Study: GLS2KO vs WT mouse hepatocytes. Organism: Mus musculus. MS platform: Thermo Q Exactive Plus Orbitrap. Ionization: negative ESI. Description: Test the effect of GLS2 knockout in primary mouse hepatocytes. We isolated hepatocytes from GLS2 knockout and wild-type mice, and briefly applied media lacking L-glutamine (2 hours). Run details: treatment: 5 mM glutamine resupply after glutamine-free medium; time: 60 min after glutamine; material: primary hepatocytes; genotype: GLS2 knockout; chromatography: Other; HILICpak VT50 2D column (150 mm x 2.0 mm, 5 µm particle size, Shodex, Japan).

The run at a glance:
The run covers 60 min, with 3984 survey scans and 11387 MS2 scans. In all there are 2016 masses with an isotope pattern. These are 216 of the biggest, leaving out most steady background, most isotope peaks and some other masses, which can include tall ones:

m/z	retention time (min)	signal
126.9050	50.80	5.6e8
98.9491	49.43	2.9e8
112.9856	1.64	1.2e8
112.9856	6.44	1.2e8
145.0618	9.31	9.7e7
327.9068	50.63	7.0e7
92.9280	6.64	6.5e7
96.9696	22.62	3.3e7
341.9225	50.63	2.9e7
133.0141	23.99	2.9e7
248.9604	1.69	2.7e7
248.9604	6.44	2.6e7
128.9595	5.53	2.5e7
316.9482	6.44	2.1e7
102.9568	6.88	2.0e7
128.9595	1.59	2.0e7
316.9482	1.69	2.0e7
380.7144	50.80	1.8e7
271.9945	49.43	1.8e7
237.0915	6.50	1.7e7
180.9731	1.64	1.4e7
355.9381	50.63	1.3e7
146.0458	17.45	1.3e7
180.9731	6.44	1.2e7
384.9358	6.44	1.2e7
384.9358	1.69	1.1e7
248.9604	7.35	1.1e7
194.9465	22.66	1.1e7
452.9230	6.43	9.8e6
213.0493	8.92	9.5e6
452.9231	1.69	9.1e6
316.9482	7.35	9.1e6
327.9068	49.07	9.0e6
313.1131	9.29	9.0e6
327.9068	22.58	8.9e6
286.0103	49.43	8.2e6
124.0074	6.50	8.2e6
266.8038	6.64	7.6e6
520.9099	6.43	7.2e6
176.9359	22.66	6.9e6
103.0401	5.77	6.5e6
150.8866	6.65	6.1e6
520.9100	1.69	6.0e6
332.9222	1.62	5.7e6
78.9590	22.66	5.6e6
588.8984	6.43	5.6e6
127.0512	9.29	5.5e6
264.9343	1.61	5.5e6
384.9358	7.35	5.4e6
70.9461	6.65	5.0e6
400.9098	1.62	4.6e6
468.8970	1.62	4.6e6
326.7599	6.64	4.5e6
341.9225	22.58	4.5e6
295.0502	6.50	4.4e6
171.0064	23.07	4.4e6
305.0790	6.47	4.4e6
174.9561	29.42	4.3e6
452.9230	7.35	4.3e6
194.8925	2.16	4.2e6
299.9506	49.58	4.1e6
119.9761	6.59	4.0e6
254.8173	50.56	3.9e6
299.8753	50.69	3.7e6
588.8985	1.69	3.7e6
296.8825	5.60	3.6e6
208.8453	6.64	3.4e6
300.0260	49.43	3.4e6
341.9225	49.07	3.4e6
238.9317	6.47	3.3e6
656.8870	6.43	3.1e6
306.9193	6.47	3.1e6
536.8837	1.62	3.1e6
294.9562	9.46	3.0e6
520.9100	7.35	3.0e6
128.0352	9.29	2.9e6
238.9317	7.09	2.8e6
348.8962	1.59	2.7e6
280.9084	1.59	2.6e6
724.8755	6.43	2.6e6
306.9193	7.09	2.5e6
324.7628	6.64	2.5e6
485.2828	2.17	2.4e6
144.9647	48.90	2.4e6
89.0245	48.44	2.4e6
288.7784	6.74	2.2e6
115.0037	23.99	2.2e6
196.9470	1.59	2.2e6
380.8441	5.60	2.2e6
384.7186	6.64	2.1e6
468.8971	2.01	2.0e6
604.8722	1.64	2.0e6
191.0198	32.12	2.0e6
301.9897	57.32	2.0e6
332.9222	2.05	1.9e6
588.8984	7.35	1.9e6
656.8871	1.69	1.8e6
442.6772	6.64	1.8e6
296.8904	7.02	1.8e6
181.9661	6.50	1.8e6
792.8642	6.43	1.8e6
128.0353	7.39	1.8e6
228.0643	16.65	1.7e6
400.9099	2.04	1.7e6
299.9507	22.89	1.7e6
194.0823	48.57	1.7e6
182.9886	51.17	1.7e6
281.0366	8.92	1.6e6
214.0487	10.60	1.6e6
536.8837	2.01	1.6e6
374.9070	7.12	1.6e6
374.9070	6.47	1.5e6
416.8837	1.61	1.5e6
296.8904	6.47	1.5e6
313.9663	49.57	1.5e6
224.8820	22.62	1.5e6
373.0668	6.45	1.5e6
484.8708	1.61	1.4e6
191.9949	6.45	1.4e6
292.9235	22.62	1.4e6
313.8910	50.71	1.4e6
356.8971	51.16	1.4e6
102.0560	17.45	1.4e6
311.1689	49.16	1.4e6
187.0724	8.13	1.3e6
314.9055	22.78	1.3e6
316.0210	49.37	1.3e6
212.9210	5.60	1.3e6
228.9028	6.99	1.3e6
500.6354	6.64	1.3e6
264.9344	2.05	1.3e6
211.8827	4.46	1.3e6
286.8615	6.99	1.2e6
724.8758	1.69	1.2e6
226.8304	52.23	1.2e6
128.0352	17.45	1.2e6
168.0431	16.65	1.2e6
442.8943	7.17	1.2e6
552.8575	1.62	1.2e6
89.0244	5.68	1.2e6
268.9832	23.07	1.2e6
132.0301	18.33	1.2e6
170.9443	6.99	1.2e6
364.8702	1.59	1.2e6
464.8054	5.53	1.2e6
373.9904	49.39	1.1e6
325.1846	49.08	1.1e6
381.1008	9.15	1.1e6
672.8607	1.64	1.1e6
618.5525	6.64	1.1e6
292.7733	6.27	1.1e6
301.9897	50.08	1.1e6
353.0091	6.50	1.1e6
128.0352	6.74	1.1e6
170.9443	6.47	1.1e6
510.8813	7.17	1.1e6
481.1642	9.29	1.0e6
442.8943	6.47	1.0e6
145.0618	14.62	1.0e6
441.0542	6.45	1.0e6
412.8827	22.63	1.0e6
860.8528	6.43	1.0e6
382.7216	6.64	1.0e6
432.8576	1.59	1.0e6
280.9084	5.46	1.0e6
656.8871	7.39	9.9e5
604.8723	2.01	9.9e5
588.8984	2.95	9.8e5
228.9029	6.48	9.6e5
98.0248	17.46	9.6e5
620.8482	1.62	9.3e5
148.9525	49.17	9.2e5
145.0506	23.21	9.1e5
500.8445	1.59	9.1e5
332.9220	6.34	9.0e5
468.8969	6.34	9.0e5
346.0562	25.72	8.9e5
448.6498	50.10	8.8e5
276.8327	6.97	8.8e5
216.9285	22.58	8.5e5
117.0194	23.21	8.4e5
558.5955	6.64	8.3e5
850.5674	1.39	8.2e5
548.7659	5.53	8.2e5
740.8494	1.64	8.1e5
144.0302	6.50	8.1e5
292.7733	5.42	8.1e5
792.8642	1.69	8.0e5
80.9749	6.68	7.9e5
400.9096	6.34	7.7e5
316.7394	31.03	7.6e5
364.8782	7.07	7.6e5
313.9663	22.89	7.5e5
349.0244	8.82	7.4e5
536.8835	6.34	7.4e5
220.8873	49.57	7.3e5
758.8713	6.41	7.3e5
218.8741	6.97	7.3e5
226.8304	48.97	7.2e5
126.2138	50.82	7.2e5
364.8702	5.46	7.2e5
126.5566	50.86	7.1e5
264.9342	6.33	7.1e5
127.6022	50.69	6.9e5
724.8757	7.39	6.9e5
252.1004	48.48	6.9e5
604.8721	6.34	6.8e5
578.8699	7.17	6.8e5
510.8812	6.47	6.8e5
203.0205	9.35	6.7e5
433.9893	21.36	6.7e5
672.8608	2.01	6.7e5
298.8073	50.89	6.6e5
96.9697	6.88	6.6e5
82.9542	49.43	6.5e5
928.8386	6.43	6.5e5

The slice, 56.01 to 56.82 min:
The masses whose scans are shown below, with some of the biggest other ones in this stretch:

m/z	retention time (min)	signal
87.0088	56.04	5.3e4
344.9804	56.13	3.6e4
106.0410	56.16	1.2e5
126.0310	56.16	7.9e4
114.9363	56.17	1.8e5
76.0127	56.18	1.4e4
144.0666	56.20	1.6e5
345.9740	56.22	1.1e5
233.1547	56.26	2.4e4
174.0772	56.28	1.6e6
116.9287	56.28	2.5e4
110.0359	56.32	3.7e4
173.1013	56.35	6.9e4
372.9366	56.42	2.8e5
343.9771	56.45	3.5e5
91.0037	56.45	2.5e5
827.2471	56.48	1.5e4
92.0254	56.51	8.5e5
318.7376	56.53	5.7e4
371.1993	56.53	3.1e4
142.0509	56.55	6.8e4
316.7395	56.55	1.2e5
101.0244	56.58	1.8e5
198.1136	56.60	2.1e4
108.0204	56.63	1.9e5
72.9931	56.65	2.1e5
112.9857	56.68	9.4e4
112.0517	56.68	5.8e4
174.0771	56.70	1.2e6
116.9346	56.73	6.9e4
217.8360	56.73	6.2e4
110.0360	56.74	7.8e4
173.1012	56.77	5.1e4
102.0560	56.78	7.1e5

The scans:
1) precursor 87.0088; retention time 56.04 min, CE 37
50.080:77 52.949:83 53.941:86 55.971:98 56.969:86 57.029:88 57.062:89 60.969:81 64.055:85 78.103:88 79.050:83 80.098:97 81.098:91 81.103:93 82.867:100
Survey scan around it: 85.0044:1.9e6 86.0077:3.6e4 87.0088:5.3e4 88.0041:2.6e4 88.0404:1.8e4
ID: Tentative composition C3H3O3-. Some main peaks are unassigned, so the spectrum may be mixed.

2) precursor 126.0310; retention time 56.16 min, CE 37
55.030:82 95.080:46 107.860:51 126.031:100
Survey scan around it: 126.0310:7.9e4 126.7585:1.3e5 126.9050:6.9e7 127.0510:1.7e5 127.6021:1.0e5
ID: C4H4N3O2-; most likely C4H5N3O2 as [M-H]-. No structure assigned. The spectrum may be mixed.

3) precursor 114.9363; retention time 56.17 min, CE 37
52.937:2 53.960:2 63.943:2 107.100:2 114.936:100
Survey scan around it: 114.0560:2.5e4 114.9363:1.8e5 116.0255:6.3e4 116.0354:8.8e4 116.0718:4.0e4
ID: Likely inorganic or metal-containing ion. Confidence 0.65.

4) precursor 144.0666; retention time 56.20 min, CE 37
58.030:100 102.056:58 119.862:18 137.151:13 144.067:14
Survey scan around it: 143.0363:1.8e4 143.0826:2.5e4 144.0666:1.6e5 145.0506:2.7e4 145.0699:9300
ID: [M-H]- of C6H11NO3; a weak lead is 4-acetamidobutanoate, CC(=O)NCCCC(=O)O or something close to it. Confidence 0.57.
Chance of each structure for C6H11NO3 [M-H]-: 0.48 4-acetamidobutanoate, CC(=O)NCCCC(=O)O | 0.08 2-acetamidobutanoic acid, CCC(NC(C)=O)C(=O)O | 0.44 something else
Peak assignments: 58.030: C2H4NO- loss of C4H6O2 | 102.056: C4H8NO2- loss of C2H2O | 144.067: C6H10NO3- (precursor)

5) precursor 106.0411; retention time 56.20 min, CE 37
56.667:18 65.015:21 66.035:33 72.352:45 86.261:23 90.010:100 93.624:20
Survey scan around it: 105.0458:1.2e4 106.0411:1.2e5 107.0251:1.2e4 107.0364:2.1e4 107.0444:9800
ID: The ion is C5H4N3-. Confidence 0.99.
Peak assignments: 65.015: C3HN2- loss of C2H3N | 66.035: C4H4N- loss of CN2 | 90.010: C4N3- loss of CH4

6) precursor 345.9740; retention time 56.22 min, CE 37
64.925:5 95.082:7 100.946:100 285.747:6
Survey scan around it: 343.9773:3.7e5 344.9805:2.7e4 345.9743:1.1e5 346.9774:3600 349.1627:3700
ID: Likely inorganic or metal-containing ion. Confidence 0.65.

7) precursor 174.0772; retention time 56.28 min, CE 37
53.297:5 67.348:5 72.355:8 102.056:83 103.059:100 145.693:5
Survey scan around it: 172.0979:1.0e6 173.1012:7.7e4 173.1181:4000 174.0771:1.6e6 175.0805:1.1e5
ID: C7H12NO4-; most likely C7H13NO4 as [M-H]-. No structure assigned. Some main peaks are unassigned, so the spectrum may be mixed.

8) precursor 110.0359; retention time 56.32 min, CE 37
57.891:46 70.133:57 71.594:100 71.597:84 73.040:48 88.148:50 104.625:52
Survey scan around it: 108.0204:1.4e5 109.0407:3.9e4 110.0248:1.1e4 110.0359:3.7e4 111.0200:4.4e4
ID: Tentative composition C4H4N3O-. This ion alone may not settle the call. Some main peaks are unassigned, so the spectrum may be mixed.

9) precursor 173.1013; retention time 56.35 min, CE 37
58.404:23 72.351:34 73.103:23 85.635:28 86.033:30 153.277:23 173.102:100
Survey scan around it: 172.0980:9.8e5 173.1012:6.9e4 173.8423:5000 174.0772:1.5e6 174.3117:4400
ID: The ion is C8H14NO3-. The selected precursor is its M+1 isotope peak.

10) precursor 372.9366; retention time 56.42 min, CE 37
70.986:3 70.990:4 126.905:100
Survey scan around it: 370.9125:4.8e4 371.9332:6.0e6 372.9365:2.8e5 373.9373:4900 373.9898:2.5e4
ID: Likely inorganic or metal-containing ion. Confidence 0.65.

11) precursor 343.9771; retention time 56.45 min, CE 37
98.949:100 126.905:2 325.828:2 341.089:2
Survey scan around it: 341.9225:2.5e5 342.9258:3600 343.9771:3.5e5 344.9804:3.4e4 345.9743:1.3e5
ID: Likely inorganic or metal-containing ion. Confidence 0.65.

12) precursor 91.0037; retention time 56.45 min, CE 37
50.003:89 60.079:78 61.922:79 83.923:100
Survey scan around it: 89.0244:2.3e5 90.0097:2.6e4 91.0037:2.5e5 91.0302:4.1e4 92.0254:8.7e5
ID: Tentative composition C2H3O4-. This scan alone may not settle the call.

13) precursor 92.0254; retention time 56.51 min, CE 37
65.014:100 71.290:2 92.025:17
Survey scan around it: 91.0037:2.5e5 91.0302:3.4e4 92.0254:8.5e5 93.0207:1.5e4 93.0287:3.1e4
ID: C4H2N3-; most likely C4H3N3 as [M-H]-. No structure assigned. Confidence 0.99.
Chance of each structure for C4H3N3 [M-H]-: 0.47 2-(aminomethylidene)propanedinitrile, N#CC(C#N)=CN | 0.05 2-aminobut-2-enedinitrile, N#CC=C(N)C#N | 0.04 1H-pyrazole-4-carbonitrile, N#Cc1cn[nH]c1 | 0.44 something else
Peak assignments: 65.014: C3HN2- loss of HCN | 92.025: C4H2N3- (precursor)

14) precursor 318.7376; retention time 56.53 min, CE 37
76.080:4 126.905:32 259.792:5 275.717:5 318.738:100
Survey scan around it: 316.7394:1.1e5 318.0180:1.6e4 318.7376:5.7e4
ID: Likely inorganic or metal-containing ion. Confidence 0.65.

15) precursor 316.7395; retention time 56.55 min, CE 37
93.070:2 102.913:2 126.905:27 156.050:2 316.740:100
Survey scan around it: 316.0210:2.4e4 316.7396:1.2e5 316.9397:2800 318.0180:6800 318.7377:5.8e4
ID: Likely inorganic or metal-containing ion. Confidence 0.65.

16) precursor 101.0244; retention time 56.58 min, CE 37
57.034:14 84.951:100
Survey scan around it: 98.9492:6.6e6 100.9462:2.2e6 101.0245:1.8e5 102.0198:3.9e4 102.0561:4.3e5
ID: C4H5O3-; most likely C4H6O3 as [M-H]-. No structure assigned. The spectrum may be mixed.

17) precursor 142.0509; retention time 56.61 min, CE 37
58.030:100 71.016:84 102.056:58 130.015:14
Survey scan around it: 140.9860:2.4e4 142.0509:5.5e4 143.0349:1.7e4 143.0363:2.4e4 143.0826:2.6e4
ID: C6H8NO3-; most likely C6H9NO3 as [M-H]-. No structure assigned. Confidence 0.74.
Chance of each structure for C6H9NO3 [M-H]-: 0.34 1-acetylazetidine-2-carboxylic acid, CC(=O)N1CCC1C(=O)O | 0.06 2R-amino-4S-hydroxy-5-hexynoic acid, C#CC(O)CC(N)C(=O)O | 0.60 something else
Peak assignments: 58.030: C2H4NO- loss of C4H4O2

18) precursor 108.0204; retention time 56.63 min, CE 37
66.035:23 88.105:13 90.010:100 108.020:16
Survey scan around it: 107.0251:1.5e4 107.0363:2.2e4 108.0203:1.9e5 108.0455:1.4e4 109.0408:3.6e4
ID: C4H2N3O-; most likely C4H3N3O as [M-H]-. No structure assigned. Confidence 0.85.
Peak assignments: 90.010: C4N3- loss of H2O | 108.020: C4H2N3O- (precursor)

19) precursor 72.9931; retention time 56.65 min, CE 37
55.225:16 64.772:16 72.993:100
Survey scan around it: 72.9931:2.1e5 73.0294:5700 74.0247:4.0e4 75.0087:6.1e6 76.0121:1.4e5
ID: Tentative composition C2HO3-. Possibly formed in the source.

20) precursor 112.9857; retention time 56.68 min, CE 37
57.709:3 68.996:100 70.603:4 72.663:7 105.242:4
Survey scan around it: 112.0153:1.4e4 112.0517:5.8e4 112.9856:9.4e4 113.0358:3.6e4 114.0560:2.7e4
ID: C2F3O2-; most likely C2HF3O2 as [M-H]-. No structure assigned. Confidence 0.92. Likely class: Carboxylic acids and derivatives. This scan alone may not settle the call.
Chance of each structure for C2HF3O2 [M-H]-: 0.45 Trifluoroacetic acid, O=C(O)C(F)(F)F | 0.09 2,2-difluoro-2-hydroxyacetyl fluoride, O=C(F)C(O)(F)F | 0.04 3,3,4-trifluorodioxetane, FC1OOC1(F)F | 0.42 something else
Peak assignments: 68.996: CF3- loss of CO2

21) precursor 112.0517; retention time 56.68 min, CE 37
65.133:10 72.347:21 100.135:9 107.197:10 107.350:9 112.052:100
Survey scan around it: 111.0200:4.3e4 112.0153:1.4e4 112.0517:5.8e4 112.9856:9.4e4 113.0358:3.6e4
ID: Tentative composition C4H6N3O-. This scan alone may not settle the call.

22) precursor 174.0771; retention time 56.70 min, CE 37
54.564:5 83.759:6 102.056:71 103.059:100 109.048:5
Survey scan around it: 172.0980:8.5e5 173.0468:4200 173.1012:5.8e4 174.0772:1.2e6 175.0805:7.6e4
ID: C7H12NO4-; most likely C7H13NO4 as [M-H]-. No structure assigned. Some main peaks are unassigned, so the spectrum may be mixed.

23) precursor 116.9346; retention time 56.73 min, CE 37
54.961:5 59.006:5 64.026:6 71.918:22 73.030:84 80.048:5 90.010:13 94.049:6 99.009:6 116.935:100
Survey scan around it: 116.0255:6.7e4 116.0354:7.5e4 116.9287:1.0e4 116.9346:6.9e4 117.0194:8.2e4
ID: Unassigned. The spectrum may be mixed.

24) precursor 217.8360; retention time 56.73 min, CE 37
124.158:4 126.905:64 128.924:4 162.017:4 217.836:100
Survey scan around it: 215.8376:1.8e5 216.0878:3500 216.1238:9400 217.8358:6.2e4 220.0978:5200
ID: Likely inorganic or metal-containing ion. Confidence 0.65.

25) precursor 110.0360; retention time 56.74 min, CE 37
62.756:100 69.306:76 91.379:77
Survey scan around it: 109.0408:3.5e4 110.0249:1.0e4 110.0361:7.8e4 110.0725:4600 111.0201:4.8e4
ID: Tentative composition C4H4N3O-. This ion alone may not settle the call. Some main peaks are unassigned, so the spectrum may be mixed.

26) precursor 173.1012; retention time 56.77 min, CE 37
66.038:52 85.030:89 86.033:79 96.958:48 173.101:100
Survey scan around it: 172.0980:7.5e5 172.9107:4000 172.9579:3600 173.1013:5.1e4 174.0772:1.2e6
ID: Tentative composition C8H14NO3-. The selected precursor is its M+1 isotope peak.

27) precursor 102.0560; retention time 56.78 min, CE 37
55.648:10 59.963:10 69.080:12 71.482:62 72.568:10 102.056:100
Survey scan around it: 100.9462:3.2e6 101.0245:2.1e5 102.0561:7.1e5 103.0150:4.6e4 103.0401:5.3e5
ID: The ion is C4H8NO2-. This scan alone may not settle the call.

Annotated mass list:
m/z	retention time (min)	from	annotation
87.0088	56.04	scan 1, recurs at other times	tentatively C3H3O3- (the spectrum may be mixed) (perhaps background, or a peak's tail)
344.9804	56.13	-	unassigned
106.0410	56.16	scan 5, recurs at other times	C5H4N3- (perhaps background, or a peak's tail)
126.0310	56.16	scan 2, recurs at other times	probably C4H5N3O2 [M-H]- (the spectrum may be mixed) (perhaps background, or a peak's tail)
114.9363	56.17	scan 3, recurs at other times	probably an inorganic or metal-containing ion (perhaps background, or a peak's tail)
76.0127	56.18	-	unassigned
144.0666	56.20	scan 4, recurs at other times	tentatively 4-acetamidobutanoate or an isomer, C6H11NO3 [M-H]- (perhaps background, or a peak's tail)
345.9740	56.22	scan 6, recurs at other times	probably an inorganic or metal-containing ion (perhaps background, or a peak's tail)
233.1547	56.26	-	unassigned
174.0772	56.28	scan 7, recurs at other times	probably C7H13NO4 [M-H]- (the spectrum may be mixed) (perhaps background, or a peak's tail)
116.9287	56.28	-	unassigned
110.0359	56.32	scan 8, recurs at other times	tentatively C4H4N3O- (the spectrum may be mixed) (perhaps background, or a peak's tail)
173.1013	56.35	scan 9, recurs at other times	perhaps an isotope peak of C8H14NO3- (perhaps background, or a peak's tail)
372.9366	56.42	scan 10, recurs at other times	probably an inorganic or metal-containing ion (perhaps background, or a peak's tail)
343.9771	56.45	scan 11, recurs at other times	probably an inorganic or metal-containing ion (perhaps background, or a peak's tail)
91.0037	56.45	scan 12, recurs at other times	tentatively C2H3O4- (perhaps background, or a peak's tail)
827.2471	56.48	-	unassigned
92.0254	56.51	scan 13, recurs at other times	probably C4H3N3 [M-H]- (perhaps background, or a peak's tail)
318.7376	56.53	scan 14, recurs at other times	probably an inorganic or metal-containing ion (perhaps background, or a peak's tail)
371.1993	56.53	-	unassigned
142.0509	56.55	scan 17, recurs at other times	probably C6H9NO3 [M-H]- (perhaps background, or a peak's tail)
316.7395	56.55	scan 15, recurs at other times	probably an inorganic or metal-containing ion (perhaps background, or a peak's tail)
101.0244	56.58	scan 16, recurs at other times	probably C4H6O3 [M-H]- (the spectrum may be mixed) (perhaps background, or a peak's tail)
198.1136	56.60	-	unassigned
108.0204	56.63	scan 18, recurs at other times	probably C4H3N3O [M-H]- (perhaps background, or a peak's tail)
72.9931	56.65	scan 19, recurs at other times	tentatively C2HO3- (perhaps background, or a peak's tail)
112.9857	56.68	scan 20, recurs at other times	probably C2HF3O2 [M-H]- (perhaps background, or a peak's tail)
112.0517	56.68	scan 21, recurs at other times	tentatively C4H6N3O- (perhaps background, or a peak's tail)
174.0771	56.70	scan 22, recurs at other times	probably C7H13NO4 [M-H]- (the spectrum may be mixed) (perhaps background, or a peak's tail)
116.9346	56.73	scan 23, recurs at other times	unassigned (perhaps background, or a peak's tail)
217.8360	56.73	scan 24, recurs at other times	probably an inorganic or metal-containing ion (perhaps background, or a peak's tail)
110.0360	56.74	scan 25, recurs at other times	tentatively C4H4N3O- (the spectrum may be mixed) (perhaps background, or a peak's tail)
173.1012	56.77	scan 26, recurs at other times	perhaps an isotope peak of C8H14NO3- (perhaps background, or a peak's tail)
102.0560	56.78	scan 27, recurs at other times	probably C4H8NO2- (perhaps background, or a peak's tail)